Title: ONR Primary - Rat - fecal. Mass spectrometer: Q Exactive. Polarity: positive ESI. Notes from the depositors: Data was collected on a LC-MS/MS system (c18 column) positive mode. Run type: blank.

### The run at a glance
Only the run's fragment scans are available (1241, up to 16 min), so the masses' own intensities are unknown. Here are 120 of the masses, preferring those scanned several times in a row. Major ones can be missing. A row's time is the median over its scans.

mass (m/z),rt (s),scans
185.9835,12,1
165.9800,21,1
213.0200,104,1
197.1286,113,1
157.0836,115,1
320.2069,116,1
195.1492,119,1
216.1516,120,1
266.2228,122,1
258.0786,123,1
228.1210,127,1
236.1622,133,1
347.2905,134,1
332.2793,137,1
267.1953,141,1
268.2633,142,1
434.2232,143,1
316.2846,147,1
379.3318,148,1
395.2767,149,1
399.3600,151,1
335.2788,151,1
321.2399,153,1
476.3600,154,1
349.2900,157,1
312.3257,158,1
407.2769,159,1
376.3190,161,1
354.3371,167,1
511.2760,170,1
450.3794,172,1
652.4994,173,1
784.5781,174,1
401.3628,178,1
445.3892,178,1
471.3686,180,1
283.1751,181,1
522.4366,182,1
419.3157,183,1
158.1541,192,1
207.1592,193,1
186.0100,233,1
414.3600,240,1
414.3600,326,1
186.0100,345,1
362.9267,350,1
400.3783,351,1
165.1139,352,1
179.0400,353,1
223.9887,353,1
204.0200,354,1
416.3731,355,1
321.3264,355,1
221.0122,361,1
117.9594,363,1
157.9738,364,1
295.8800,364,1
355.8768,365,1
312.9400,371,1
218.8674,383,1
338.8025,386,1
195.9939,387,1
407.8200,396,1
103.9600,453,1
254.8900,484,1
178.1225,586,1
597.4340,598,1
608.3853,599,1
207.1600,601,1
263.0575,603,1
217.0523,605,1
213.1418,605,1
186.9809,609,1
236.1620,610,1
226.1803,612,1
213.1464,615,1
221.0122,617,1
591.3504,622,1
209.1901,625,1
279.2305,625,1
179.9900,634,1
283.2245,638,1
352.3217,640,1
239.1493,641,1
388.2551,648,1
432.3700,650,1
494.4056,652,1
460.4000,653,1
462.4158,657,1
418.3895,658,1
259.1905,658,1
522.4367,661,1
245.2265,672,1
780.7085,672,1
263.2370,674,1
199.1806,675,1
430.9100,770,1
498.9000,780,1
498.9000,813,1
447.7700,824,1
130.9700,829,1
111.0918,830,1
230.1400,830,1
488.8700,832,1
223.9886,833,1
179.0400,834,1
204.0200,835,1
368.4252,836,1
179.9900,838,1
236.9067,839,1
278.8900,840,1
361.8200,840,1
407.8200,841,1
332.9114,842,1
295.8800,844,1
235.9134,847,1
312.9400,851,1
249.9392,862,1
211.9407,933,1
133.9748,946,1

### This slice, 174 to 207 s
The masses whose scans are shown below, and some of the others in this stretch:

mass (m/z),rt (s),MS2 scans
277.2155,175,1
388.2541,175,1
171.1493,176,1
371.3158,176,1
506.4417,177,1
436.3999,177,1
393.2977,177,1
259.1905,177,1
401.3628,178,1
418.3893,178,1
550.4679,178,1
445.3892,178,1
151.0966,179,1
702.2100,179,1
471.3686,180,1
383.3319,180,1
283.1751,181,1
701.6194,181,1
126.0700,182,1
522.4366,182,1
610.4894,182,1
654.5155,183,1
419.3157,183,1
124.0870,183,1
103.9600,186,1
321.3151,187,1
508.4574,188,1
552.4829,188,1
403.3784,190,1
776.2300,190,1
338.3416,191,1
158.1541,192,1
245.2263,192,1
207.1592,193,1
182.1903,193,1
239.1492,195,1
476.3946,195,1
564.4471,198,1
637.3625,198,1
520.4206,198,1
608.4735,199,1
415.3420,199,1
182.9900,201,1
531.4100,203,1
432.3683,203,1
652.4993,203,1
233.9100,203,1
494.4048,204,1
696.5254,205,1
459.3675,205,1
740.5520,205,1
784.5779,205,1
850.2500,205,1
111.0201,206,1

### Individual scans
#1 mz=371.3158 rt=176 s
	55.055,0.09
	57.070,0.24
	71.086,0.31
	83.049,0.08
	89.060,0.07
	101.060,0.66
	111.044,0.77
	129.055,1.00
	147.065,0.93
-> Level 2: Di(2-ethylhexyl) adipate | C22H42O4 | [M+H]+ | CCCCC(CC)COC(=O)CCCCC(=O)OCC(CC)CCCC. Compound class: Fatty Acyls.
Peaks: m/z 55.055 C4H7+; m/z 57.070 C4H9+ (*CCCC); m/z 71.086 C5H11+; m/z 83.049 C5H7O+; m/z 101.060 C5H9O2+; m/z 111.044 C6H7O2+; m/z 129.055 C6H9O3+; m/z 147.065 C6H11O4+

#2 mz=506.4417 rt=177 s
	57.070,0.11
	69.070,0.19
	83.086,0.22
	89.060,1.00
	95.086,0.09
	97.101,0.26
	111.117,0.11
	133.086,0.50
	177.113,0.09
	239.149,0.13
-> Tentatively CCCCCCCCC=CCCCCCCCCOCCOCCOCCOCCOCCO or a related isomer (C28H56O6, [M+NH4]+). Estimated probability 0.60. Class: Organooxygen compounds.
Peaks: m/z 57.070 C4H9+; m/z 69.070 C5H9+; m/z 83.086 C6H11+; m/z 95.086 C7H11+; m/z 97.101 C7H13+; m/z 111.117 C8H15+; m/z 239.149 C10H23O6+

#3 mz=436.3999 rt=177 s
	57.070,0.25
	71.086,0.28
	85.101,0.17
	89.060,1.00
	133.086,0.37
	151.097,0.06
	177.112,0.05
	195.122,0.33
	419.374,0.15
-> Likely 2-[2-[2-(2-hexadecoxyethoxy)ethoxy]ethoxy]ethanol, CCCCCCCCCCCCCCCCOCCOCCOCCOCCO or a close isomer (C24H50O5, [M+NH4]+). Estimated probability 0.70. Class: Organooxygen compounds.
Peaks: m/z 57.070 C4H9+; m/z 71.086 C5H11+; m/z 85.101 C6H13+; m/z 151.097 C6H15O4+; m/z 195.122 C8H19O5+; m/z 419.374 C24H51O5+ loss of NH3

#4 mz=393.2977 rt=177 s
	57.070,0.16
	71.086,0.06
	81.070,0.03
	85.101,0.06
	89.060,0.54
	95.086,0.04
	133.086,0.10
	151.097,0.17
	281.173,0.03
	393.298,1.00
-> Elutes with scan 1, and together they fit one molecule, C22H42O4, as [M+H]+ there and [M+Na]+ here. Tentatively Di(2-ethylhexyl) adipate, CCCCC(CC)COC(=O)CCCCC(=O)OCC(CC)CCCC (C22H42O4, [M+Na]+). Estimated probability 0.56. Class: Fatty Acyls. Another ion of the same compound would help confirm this.
Peaks: m/z 57.070 C4H9+; m/z 71.086 C5H11+; m/z 81.070 C6H9+; m/z 85.101 C6H13+; m/z 95.086 C7H11+; m/z 151.097 C6H15O4+; m/z 281.173 C14H26NaO4+ loss of C8H16; m/z 393.298 precursor

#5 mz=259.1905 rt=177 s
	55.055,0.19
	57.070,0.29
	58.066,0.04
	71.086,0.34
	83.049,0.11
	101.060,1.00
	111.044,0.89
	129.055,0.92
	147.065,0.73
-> Likely Mono(2-ethylhexyl) adipate, CCCCC(CC)COC(=O)CCCCC(=O)O or a close isomer (C14H26O4, [M+H]+). Estimated probability 0.83. Class: Fatty Acyls.
Ranked candidates for C14H26O4 [M+H]+: 0.30 Mono(2-ethylhexyl) adipate, CCCCC(CC)COC(=O)CCCCC(=O)O; 0.04 Diisobutyl adipate, CC(C)COC(=O)CCCCC(=O)OCC(C)C; 0.66 other
Peaks: m/z 55.055 C4H7+; m/z 57.070 C4H9+; m/z 71.086 C5H11+ loss of C9H16O4; m/z 83.049 C5H7O+ loss of C9H20O3; m/z 101.060 C5H9O2+ loss of C9H18O2; m/z 111.044 C6H7O2+; m/z 129.055 C6H9O3+ loss of C8H18O; m/z 147.065 C6H11O4+ loss of C8H16

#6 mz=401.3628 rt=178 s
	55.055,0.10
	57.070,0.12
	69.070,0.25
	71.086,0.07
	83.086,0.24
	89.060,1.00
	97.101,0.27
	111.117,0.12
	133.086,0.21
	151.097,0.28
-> Likely formula C24H48O4 ([M+H]+, ion C24H49O4+). Estimated probability 0.98. Class: Organooxygen compounds.
Peaks: m/z 55.055 C4H7+; m/z 57.070 C4H9+; m/z 69.070 C5H9+; m/z 71.086 C5H11+; m/z 83.086 C6H11+; m/z 97.101 C7H13+; m/z 111.117 C8H15+; m/z 151.097 C6H15O4+

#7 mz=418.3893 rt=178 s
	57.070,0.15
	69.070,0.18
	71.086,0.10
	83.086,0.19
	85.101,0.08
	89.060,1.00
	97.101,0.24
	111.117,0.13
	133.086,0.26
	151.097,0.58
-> Appears at about the same time as scan 6, and the two masses fit one molecule, C24H48O4, as [M+H]+ there and [M+NH4]+ here. So this ion is probably C24H52NO4+.
Peaks: m/z 57.070 C4H9+; m/z 69.070 C5H9+; m/z 71.086 C5H11+; m/z 83.086 C6H11+; m/z 85.101 C6H13+; m/z 97.101 C7H13+; m/z 111.117 C8H15+; m/z 151.097 C6H15O4+

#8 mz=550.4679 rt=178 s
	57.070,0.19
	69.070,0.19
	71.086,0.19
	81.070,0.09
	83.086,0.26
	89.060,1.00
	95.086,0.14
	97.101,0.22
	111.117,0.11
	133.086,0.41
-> Likely formula C30H60O7 ([M+NH4]+, ion C30H64NO7+). Estimated probability 0.95. Class: Organooxygen compounds.
Peaks: m/z 57.070 C4H9+; m/z 69.070 C5H9+; m/z 71.086 C5H11+; m/z 81.070 C6H9+; m/z 83.086 C6H11+; m/z 95.086 C7H11+; m/z 97.101 C7H13+; m/z 111.117 C8H15+

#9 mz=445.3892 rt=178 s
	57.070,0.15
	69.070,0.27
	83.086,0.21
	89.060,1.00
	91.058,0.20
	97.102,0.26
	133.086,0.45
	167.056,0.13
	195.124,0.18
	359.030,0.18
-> Likely formula C26H52O5 ([M+H]+, ion C26H53O5+). Estimated probability 0.95. Class: Organooxygen compounds.
Peaks: m/z 57.070 C4H9+; m/z 69.070 C5H9+; m/z 83.086 C6H11+; m/z 97.102 C7H13+; m/z 195.124 C8H19O5+

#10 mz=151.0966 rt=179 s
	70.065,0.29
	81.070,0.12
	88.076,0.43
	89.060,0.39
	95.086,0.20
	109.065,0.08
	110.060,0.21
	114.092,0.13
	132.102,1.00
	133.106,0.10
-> Low-mass fragments fit 114.092 C6H12NO+, 89.060 C4H9O2+, 88.076 C4H10NO+, 70.065 C4H8N+. Often a marker: 89.060 (polyethylene glycol unit), 70.065 (proline immonium); isomers are possible. No confident formula. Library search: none.

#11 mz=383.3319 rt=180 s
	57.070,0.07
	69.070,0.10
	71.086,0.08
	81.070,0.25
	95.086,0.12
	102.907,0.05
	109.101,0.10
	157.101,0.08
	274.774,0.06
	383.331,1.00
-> Tentative composition C27H43O+. Estimated probability 0.74.
Ranked candidates: 0.20 3,5-cholestadien-7-one, CC(C)CCCC(C)C1CCC2C3C(=O)C=C4C=CCCC4(C)C3CCC12C as [M+H]+; 0.06 CC(C)CCCC(C)C1CCC2C3C(C=O)=C4C=CCCC4(C)C3CCC12C as [M+H]+; 0.04 7-Oxocholesterol, CC(C)CCCC(C)C1CCC2C3C(=O)C=C4CC(O)CCC4(C)C3CCC12C as [M+H-H2O]+; 0.70 other
Peaks: m/z 57.070 C4H9+; m/z 69.070 C5H9+; m/z 71.086 C5H11+; m/z 81.070 C6H9+; m/z 95.086 C7H11+; m/z 109.101 C8H13+; m/z 157.101 C12H13+; m/z 383.331 precursor

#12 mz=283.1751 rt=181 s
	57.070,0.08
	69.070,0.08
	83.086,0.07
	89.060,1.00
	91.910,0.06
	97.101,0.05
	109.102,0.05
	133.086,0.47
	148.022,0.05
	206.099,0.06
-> [M+H]+ of C12H26O7, probably Hexaethylene glycol, OCCOCCOCCOCCOCCOCCO. Estimated probability 0.90.
Ranked candidates for C12H26O7 [M+H]+: 0.90 Hexaethylene glycol, OCCOCCOCCOCCOCCOCCO; 0.10 other
Peaks: m/z 57.070 C4H9+; m/z 69.070 C5H9+; m/z 83.086 C6H11+; m/z 89.060 C4H9O2+ (*CCOCCO); m/z 97.101 C7H13+; m/z 109.102 C8H13+; m/z 133.086 C6H13O3+ (*CCOCCOCCO)

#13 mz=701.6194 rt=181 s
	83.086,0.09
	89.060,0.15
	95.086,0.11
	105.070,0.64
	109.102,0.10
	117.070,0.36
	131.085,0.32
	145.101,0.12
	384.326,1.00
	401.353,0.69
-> Tentative composition C44H81N2O4+. Estimated probability 0.64.
Ranked candidates for C44H80N2O4 [M+H]+: 0.32 CCCCCCC(O)CCCCCCCCCCC(=O)NCc1cccc(CNC(=O)CCCCCCCCCCC(O)CCCCCC)c1; 0.08 CCCCCCC(O)CCCCCCCCCCC(=O)NCc1ccc(CNC(=O)CCCCCCCCCCC(O)CCCCCC)cc1; 0.03 CCC(O)CCCCCCCCCCCCCCC(=O)NCc1cccc(CNC(=O)CCCCCCCCCCCCCCC(O)CC)c1; 0.03 CCCC(O)CCCCCCCCCCCCCC(=O)NCc1cccc(CNC(=O)CCCCCCCCCCCCCC(O)CCC)c1; 0.54 other
Peaks: m/z 83.086 C6H11+; m/z 95.086 C7H11+; m/z 105.070 C8H9+; m/z 109.102 C8H13+; m/z 117.070 C9H9+; m/z 131.085 C10H11+; m/z 145.101 C11H13+; m/z 384.326 C26H42NO+; m/z 401.353 C26H45N2O+

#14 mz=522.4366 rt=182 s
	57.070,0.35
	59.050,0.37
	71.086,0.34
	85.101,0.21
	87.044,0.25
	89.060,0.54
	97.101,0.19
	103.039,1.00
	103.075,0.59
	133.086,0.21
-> Tentatively CCCCCCCCCCCCCCCCCCOCCOCCOCCOCCOCC(=O)O or a related isomer (C28H56O7, [M+NH4]+). Estimated probability 0.50.
Ranked candidates for C28H56O7 [M+NH4]+: 0.39 CCCCCCCCCCCCCCCCCCOCCOCCOCCOCCOCC(=O)O; 0.61 other
Peaks: m/z 57.070 C4H9+; m/z 59.050 C3H7O+; m/z 71.086 C5H11+; m/z 85.101 C6H13+; m/z 87.044 C4H7O2+; m/z 97.101 C7H13+; m/z 103.039 C4H7O3+; m/z 103.075 C5H11O2+

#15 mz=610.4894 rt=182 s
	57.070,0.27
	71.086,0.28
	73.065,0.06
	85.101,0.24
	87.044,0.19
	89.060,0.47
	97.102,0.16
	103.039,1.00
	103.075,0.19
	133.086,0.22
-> Likely CCCCCCCCCCCCCCCCCCOCCOCCOCCOCCOCCOCCOCC(=O)O or a close isomer (C32H64O9, [M+NH4]+). Estimated probability 0.70.
Peaks: m/z 57.070 C4H9+; m/z 71.086 C5H11+; m/z 73.065 C4H9O+; m/z 85.101 C6H13+; m/z 87.044 C4H7O2+; m/z 97.102 C7H13+; m/z 103.039 C4H7O3+; m/z 103.075 C5H11O2+

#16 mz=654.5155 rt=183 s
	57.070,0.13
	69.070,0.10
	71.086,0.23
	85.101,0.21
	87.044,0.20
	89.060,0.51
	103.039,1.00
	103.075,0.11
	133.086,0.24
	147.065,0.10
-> Tentatively CCCCCCCCCCCCCCCCCCOCCOCCOCCOCCOCCOCCOCCOCC(=O)O or a related isomer (C34H68O10, [M+NH4]+). Estimated probability 0.57.
Peaks: m/z 57.070 C4H9+; m/z 69.070 C5H9+; m/z 71.086 C5H11+; m/z 85.101 C6H13+; m/z 87.044 C4H7O2+; m/z 103.039 C4H7O3+; m/z 103.075 C5H11O2+; m/z 147.065 C6H11O4+

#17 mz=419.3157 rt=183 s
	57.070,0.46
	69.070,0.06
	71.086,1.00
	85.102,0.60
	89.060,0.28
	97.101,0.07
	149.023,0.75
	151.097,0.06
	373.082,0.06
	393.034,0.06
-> Composition C26H43O4+; not identified further. Estimated probability 1.00.
Peaks: m/z 57.070 C4H9+; m/z 69.070 C5H9+; m/z 71.086 C5H11+; m/z 85.102 C6H13+; m/z 97.101 C7H13+; m/z 149.023 C8H5O3+; m/z 151.097 C6H15O4+

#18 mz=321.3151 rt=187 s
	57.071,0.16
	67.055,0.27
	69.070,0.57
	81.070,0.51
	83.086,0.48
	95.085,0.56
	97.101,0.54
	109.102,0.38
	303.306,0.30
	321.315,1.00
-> Composition C22H41O+; not identified further. Estimated probability 1.00.
Peaks: m/z 57.071 C4H9+; m/z 67.055 C5H7+; m/z 69.070 C5H9+; m/z 81.070 C6H9+; m/z 83.086 C6H11+; m/z 95.085 C7H11+; m/z 97.101 C7H13+; m/z 109.102 C8H13+; m/z 303.306 C22H39+ loss of H2O; m/z 321.315 precursor

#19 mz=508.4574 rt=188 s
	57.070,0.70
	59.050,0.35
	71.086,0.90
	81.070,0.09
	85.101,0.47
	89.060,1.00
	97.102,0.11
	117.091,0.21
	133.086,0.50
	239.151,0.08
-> Likely formula C28H58O6 ([M+NH4]+, ion C28H62NO6+). Estimated probability 0.91.
Peaks: m/z 57.070 C4H9+; m/z 59.050 C3H7O+; m/z 71.086 C5H11+; m/z 81.070 C6H9+; m/z 85.101 C6H13+; m/z 97.102 C7H13+; m/z 117.091 C6H13O2+

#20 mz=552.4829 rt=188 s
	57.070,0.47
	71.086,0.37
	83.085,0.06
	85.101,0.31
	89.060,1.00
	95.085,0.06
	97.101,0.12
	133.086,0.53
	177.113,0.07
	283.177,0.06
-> Tentatively CCCCCCCCCCCCCCCCCCOCCOCCOCCOCCOCCOCCO or a related isomer (C30H62O7, [M+NH4]+). Estimated probability 0.66. Class: Organooxygen compounds.
Peaks: m/z 57.070 C4H9+; m/z 71.086 C5H11+; m/z 83.085 C6H11+; m/z 85.101 C6H13+; m/z 95.085 C7H11+; m/z 97.101 C7H13+

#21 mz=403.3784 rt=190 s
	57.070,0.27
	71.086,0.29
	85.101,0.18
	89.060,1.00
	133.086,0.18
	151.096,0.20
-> Tentatively 2-[2-(2-octadecoxyethoxy)ethoxy]ethanol, CCCCCCCCCCCCCCCCCCOCCOCCOCCO or a related isomer (C24H50O4, [M+H]+). Estimated probability 0.53. Class: Organooxygen compounds.
Ranked candidates for C24H50O4 [M+H]+: 0.42 2-[2-(2-octadecoxyethoxy)ethoxy]ethanol, CCCCCCCCCCCCCCCCCCOCCOCCOCCO; 0.58 other
Peaks: m/z 57.070 C4H9+; m/z 71.086 C5H11+; m/z 85.101 C6H13+; m/z 151.096 C6H15O4+

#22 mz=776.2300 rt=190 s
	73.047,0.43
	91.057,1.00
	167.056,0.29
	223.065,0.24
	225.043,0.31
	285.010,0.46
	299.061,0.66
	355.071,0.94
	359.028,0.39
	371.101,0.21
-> Likely siloxane background ion. Estimated probability 0.95.

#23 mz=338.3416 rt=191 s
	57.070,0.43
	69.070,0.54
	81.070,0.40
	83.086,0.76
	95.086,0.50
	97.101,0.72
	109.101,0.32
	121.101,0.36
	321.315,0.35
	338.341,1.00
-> Likely formula C22H43NO ([M+H]+, ion C22H44NO+). Estimated probability 0.94. Class: Fatty Acyls.
Peaks: m/z 57.070 C4H9+; m/z 69.070 C5H9+; m/z 81.070 C6H9+; m/z 83.086 C6H11+; m/z 95.086 C7H11+; m/z 97.101 C7H13+; m/z 109.101 C8H13+; m/z 121.101 C9H13+; m/z 321.315 C22H41O+ loss of NH3; m/z 338.341 precursor

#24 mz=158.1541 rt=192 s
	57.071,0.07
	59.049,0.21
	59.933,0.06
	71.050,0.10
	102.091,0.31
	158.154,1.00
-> Likely formula C9H19NO ([M+H]+, ion C9H20NO+). Estimated probability 0.89.
Peaks: m/z 57.071 C4H9+ loss of C5H11NO; m/z 59.049 C3H7O+ loss of C6H13N; m/z 71.050 C4H7O+ loss of C5H13N; m/z 102.091 C5H12NO+ loss of C4H8; m/z 158.154 precursor

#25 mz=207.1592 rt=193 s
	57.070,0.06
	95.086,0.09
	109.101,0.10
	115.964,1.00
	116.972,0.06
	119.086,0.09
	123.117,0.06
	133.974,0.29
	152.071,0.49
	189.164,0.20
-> Tentative composition C10H23O4+. The call may need more than this one scan. Much of the strong signal is not assigned to this ion.

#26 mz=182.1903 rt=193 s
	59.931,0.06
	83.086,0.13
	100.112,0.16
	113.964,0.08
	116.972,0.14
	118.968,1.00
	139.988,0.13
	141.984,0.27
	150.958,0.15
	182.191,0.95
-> Composition C12H24N+; not identified further. Much of the strong signal is not assigned to this ion.

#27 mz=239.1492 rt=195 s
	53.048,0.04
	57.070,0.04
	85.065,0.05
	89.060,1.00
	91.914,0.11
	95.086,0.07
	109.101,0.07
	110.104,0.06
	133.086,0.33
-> Likely pentaethylene glycol, OCCOCCOCCOCCOCCO or a close isomer (C10H22O6, [M+H]+). Estimated probability 0.82.
Ranked candidates for C10H22O6 [M+H]+: 0.44 pentaethylene glycol, OCCOCCOCCOCCOCCO; 0.56 other
Peaks: m/z 57.070 C4H9+ loss of C6H14O6; m/z 85.065 C5H9O+; m/z 89.060 C4H9O2+ loss of C6H14O4; m/z 95.086 C7H11+; m/z 109.101 C8H13+; m/z 133.086 C6H13O3+ loss of C4H10O3

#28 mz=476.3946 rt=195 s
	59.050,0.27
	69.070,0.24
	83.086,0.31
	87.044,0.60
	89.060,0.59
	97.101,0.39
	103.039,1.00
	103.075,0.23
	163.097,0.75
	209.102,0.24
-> Tentative composition C26H54NO6+. Estimated probability 0.82.
Peaks: m/z 59.050 C3H7O+; m/z 69.070 C5H9+; m/z 83.086 C6H11+; m/z 87.044 C4H7O2+; m/z 97.101 C7H13+; m/z 103.039 C4H7O3+; m/z 103.075 C5H11O2+; m/z 163.097 C7H15O4+; m/z 209.102 C8H17O6+

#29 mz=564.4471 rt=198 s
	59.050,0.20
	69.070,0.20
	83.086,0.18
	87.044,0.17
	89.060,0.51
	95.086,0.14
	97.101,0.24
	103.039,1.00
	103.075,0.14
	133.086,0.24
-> Ranked ion formulas (unconfirmed): C30H62NO8+ 0.82. Top candidate: [M+NH4]+ of C30H58O8. If C30H62NO8+: fragment formulas: 103.075 C5H11O2+, 103.039 C4H7O3+, 97.101 C7H13+, 95.086 C7H11+, 87.044 C4H7O2+, 83.086 C6H11+, 69.070 C5H9+, 59.050 C3H7O+. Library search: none.

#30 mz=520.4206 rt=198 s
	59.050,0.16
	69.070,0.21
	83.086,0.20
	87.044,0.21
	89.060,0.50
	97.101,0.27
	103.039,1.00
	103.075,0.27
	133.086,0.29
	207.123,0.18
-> Likely formula C28H54O7 ([M+NH4]+, ion C28H58NO7+). Estimated probability 0.98.
Peaks: m/z 59.050 C3H7O+; m/z 69.070 C5H9+; m/z 83.086 C6H11+; m/z 87.044 C4H7O2+; m/z 97.101 C7H13+; m/z 103.039 C4H7O3+; m/z 103.075 C5H11O2+; m/z 207.123 C9H19O5+

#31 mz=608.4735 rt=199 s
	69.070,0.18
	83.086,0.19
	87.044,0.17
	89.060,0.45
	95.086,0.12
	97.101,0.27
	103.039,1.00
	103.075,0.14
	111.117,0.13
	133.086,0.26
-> Tentative composition C32H66NO9+. Estimated probability 0.71.
Ranked candidates for C32H62O9 [M+NH4]+: 0.21 CCCCCCCCC=CCCCCCCCCOCCOCCOCCOCCOCCOCCOCC(=O)O (in silico); 0.79 other
Peaks: m/z 69.070 C5H9+; m/z 83.086 C6H11+; m/z 87.044 C4H7O2+; m/z 95.086 C7H11+; m/z 97.101 C7H13+; m/z 103.039 C4H7O3+; m/z 103.075 C5H11O2+; m/z 111.117 C8H15+

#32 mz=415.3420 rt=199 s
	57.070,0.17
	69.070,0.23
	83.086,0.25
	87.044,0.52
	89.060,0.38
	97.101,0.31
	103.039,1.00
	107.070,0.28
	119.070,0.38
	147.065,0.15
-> Likely formula C24H46O5 ([M+H]+, ion C24H47O5+). Estimated probability 0.94.
Ranked candidates for C24H46O5 [M+H]+: 0.20 2-[2-(2-octadec-9-enoxyethoxy)ethoxy]acetic acid, CCCCCCCCC=CCCCCCCCCOCCOCCOCC(=O)O; 0.80 other
Peaks: m/z 57.070 C4H9+; m/z 69.070 C5H9+; m/z 83.086 C6H11+; m/z 87.044 C4H7O2+; m/z 97.101 C7H13+; m/z 103.039 C4H7O3+; m/z 107.070 C4H11O3+; m/z 119.070 C5H11O3+; m/z 147.065 C6H11O4+

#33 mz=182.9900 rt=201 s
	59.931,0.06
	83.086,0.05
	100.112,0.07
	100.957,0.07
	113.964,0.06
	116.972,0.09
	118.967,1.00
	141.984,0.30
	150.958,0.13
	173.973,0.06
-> Likely inorganic or metal-containing ion. Estimated probability 0.80.

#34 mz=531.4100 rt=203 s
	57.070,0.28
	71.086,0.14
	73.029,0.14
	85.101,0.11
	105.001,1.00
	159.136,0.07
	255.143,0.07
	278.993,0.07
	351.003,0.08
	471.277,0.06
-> Tentative composition C30H59O5S+. A better scan would help confirm this. Estimated probability 0.52.
Ranked candidates for C30H58O5S [M+H]+: 0.18 Didodecyl 3,3'-sulphinylbispropionate, CCCCCCCCCCCCOC(=O)CC[S+]([O-])CCC(=O)OCCCCCCCCCCCC; 0.82 other
Peaks: m/z 57.070 C4H9+; m/z 71.086 C5H11+; m/z 73.029 C3H5O2+; m/z 85.101 C6H13+; m/z 105.001 C3H5O2S+

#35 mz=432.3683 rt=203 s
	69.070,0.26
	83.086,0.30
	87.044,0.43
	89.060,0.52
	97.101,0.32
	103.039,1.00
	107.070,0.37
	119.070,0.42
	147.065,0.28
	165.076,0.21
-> Comes out with scan 32, and together they fit one molecule, C24H46O5, as [M+H]+ there and [M+NH4]+ here. So this ion is probably C24H50NO5+.
Peaks: m/z 69.070 C5H9+; m/z 83.086 C6H11+; m/z 87.044 C4H7O2+; m/z 97.101 C7H13+; m/z 103.039 C4H7O3+; m/z 107.070 C4H11O3+; m/z 119.070 C5H11O3+; m/z 147.065 C6H11O4+; m/z 165.076 C6H13O5+

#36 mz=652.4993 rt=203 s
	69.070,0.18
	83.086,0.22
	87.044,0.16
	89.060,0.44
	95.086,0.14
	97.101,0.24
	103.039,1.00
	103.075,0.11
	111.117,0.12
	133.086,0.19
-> Likely formula C34H66O10 ([M+NH4]+, ion C34H70NO10+). Estimated probability 0.85. Class: Carboxylic acids and derivatives.
Ranked candidates for C34H66O10 [M+NH4]+: 0.21 CCCCCCCCC=CCCCCCCCCOCCOCCOCCOCCOCCOCCOCCOCC(=O)O (in silico); 0.79 other
Peaks: m/z 69.070 C5H9+; m/z 83.086 C6H11+; m/z 87.044 C4H7O2+; m/z 95.086 C7H11+; m/z 97.101 C7H13+; m/z 103.039 C4H7O3+; m/z 103.075 C5H11O2+; m/z 111.117 C8H15+

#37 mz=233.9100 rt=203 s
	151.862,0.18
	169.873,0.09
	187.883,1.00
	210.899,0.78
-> Likely inorganic or metal-containing ion. Estimated probability 0.80.

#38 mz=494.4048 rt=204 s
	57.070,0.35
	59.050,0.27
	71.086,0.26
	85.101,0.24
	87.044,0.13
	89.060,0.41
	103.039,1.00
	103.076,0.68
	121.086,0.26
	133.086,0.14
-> Ranked ion formulas (unconfirmed): C26H56NO7+ 0.89. Top candidate: [M+NH4]+ of C26H52O7. If C26H56NO7+: peaks explained: 121.086 C5H13O3+, 103.076 C5H11O2+, 103.039 C4H7O3+, 87.044 C4H7O2+, 85.101 C6H13+, 71.086 C5H11+, 59.050 C3H7O+, 57.070 C4H9+. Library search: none.

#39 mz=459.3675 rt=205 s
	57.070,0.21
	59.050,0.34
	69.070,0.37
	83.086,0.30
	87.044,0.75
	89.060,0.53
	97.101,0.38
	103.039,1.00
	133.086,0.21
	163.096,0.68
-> Tentative composition C26H51O6+. Estimated probability 0.65.
Peaks: m/z 57.070 C4H9+; m/z 59.050 C3H7O+; m/z 69.070 C5H9+; m/z 83.086 C6H11+; m/z 87.044 C4H7O2+; m/z 97.101 C7H13+; m/z 103.039 C4H7O3+; m/z 163.096 C7H15O4+

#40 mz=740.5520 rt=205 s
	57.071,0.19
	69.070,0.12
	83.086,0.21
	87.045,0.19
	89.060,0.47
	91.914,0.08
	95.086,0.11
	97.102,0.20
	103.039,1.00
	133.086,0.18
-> Tentatively CCCCCCCCC=CCCCCCCCCOCCOCCOCCOCCOCCOCCOCCOCCOCCOCC(=O)O or a related isomer (C38H74O12, [M+NH4]+). Estimated probability 0.51.
Ranked candidates for C38H74O12 [M+NH4]+: 0.31 CCCCCCCCC=CCCCCCCCCOCCOCCOCCOCCOCCOCCOCCOCCOCCOCC(=O)O; 0.69 other
Peaks: m/z 57.071 C4H9+; m/z 69.070 C5H9+; m/z 83.086 C6H11+; m/z 87.045 C4H7O2+; m/z 89.060 C4H9O2+; m/z 95.086 C7H11+; m/z 97.102 C7H13+; m/z 103.039 C4H7O3+; m/z 133.086 C6H13O3+

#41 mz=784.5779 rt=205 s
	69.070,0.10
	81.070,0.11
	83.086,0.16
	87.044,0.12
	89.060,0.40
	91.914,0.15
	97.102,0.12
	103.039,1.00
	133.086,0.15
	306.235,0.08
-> Tentatively CCCCCCCCC=CCCCCCCCCOCCOCCOCCOCCOCCOCCOCCOCCOCCOCCOCC(=O)O or a related isomer (C40H78O13, [M+NH4]+). Estimated probability 0.52. Class: Carboxylic acids and derivatives.
Ranked candidates for C40H78O13 [M+NH4]+: 0.41 CCCCCCCCC=CCCCCCCCCOCCOCCOCCOCCOCCOCCOCCOCCOCCOCCOCC(=O)O; 0.59 other
Peaks: m/z 69.070 C5H9+; m/z 81.070 C6H9+; m/z 83.086 C6H11+; m/z 87.044 C4H7O2+; m/z 89.060 C4H9O2+; m/z 97.102 C7H13+; m/z 103.039 C4H7O3+; m/z 133.086 C6H13O3+

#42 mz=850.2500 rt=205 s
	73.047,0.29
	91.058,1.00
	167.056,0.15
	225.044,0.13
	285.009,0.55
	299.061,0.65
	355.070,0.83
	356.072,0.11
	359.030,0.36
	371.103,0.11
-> Likely siloxane background ion. Estimated probability 0.95.

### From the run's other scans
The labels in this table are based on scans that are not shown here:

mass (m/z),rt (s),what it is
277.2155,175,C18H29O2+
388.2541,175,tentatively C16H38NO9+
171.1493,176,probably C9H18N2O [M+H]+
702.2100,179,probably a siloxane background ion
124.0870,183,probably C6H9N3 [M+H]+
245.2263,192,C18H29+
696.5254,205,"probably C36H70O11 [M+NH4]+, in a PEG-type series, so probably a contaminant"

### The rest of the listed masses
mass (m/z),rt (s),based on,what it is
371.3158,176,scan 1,"putatively Di(2-ethylhexyl) adipate, C22H42O4 [M+H]+, usually a lab contaminant"
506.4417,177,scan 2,"tentatively CCCCCCCCC=CCCCCCCCCOCCOCCOCCOCCOCCO or an isomer, C28H56O6 [M+NH4]+, usually a lab contaminant"
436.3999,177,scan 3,"likely 2-[2-[2-(2-hexadecoxyethoxy)ethoxy]ethoxy]ethanol or an isomer, C24H50O5 [M+NH4]+, usually a lab contaminant"
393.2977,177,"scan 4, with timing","probably [M+Na]+ of the molecule that gives 371.3158 (putatively Di(2-ethylhexyl) adipate), usually a lab contaminant"
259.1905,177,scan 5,"likely Mono(2-ethylhexyl) adipate or an isomer, C14H26O4 [M+H]+, usually a lab contaminant"
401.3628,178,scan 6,probably C24H48O4 [M+H]+
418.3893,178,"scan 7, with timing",probably [M+NH4]+ of the molecule that gives 401.3628 (C24H48O4)
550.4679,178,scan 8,probably C30H60O7 [M+NH4]+
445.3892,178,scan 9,probably C26H52O5 [M+H]+
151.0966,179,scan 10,not assigned
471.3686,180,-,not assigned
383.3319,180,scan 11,tentatively C27H43O+
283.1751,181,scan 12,"likely Hexaethylene glycol, C12H26O7 [M+H]+, usually a lab contaminant"
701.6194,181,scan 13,tentatively C44H81N2O4+
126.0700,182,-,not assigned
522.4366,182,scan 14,"tentatively CCCCCCCCCCCCCCCCCCOCCOCCOCCOCCOCC(=O)O or an isomer, C28H56O7 [M+NH4]+, usually a lab contaminant"
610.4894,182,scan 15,"likely CCCCCCCCCCCCCCCCCCOCCOCCOCCOCCOCCOCCOCC(=O)O or an isomer, C32H64O9 [M+NH4]+, usually a lab contaminant"
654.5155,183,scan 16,"tentatively CCCCCCCCCCCCCCCCCCOCCOCCOCCOCCOCCOCCOCCOCC(=O)O or an isomer, C34H68O10 [M+NH4]+, usually a lab contaminant"
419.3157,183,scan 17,C26H43O4+
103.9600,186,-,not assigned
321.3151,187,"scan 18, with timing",probably [M+H-NH3]+ of the molecule that gives 338.3416 (C22H43NO)
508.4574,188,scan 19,probably C28H58O6 [M+NH4]+
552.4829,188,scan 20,"tentatively CCCCCCCCCCCCCCCCCCOCCOCCOCCOCCOCCOCCO or an isomer, C30H62O7 [M+NH4]+, usually a lab contaminant"
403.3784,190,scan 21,"tentatively 2-[2-(2-octadecoxyethoxy)ethoxy]ethanol or an isomer, C24H50O4 [M+H]+, usually a lab contaminant"
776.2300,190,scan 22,probably a siloxane background ion
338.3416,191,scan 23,probably C22H43NO [M+H]+
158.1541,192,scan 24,probably C9H19NO [M+H]+
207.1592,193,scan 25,tentatively C10H23O4+ (the spectrum may be mixed)
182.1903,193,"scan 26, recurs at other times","probably C12H24N+ (the spectrum may be mixed) (perhaps background, or a peak's tail)"
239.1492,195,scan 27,"likely pentaethylene glycol or an isomer, C10H22O6 [M+H]+, usually a lab contaminant"
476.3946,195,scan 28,"tentatively C26H54NO6+, in a PEG-type series, so probably a contaminant"
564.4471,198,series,"probably an ethoxylated polymer, one of a series 44.026 Da apart in neutral mass"
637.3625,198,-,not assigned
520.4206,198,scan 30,"probably C28H54O7 [M+NH4]+, in a PEG-type series, so probably a contaminant"
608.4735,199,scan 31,"tentatively C32H66NO9+, in a PEG-type series, so probably a contaminant"
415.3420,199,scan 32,probably C24H46O5 [M+H]+
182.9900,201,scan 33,probably an inorganic or metal-containing ion
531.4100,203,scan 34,tentatively C30H59O5S+
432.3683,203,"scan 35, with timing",probably [M+NH4]+ of the molecule that gives 415.3420 (C24H46O5)
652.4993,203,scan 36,"probably C34H66O10 [M+NH4]+, in a PEG-type series, so probably a contaminant"
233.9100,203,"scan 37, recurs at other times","probably an inorganic or metal-containing ion (perhaps background, or a peak's tail)"
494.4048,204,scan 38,not assigned
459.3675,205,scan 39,tentatively C26H51O6+
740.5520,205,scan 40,"tentatively CCCCCCCCC=CCCCCCCCCOCCOCCOCCOCCOCCOCCOCCOCCOCCOCC(=O)O or an isomer, C38H74O12 [M+NH4]+, usually a lab contaminant"
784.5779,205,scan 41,"tentatively CCCCCCCCC=CCCCCCCCCOCCOCCOCCOCCOCCOCCOCCOCCOCCOCCOCC(=O)O or an isomer, C40H78O13 [M+NH4]+, usually a lab contaminant"
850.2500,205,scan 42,probably a siloxane background ion
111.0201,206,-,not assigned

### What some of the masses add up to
- At 176 s, 2 masses probably come from one molecule, putatively Di(2-ethylhexyl) adipate (C22H42O4), usually a lab contaminant: 371.3158 [M+H]+ and 393.2977 [M+Na]+.
- At 178 s, 2 masses probably come from one molecule, C24H48O4: 401.3628 [M+H]+ and 418.3893 [M+NH4]+.
- At 191 s, 2 masses probably come from one molecule, C22H43NO: 338.3416 [M+H]+ and 321.3151 [M+H-NH3]+.
- At 199 s, 2 masses probably come from one molecule, C24H46O5: 415.3420 [M+H]+ and 432.3683 [M+NH4]+.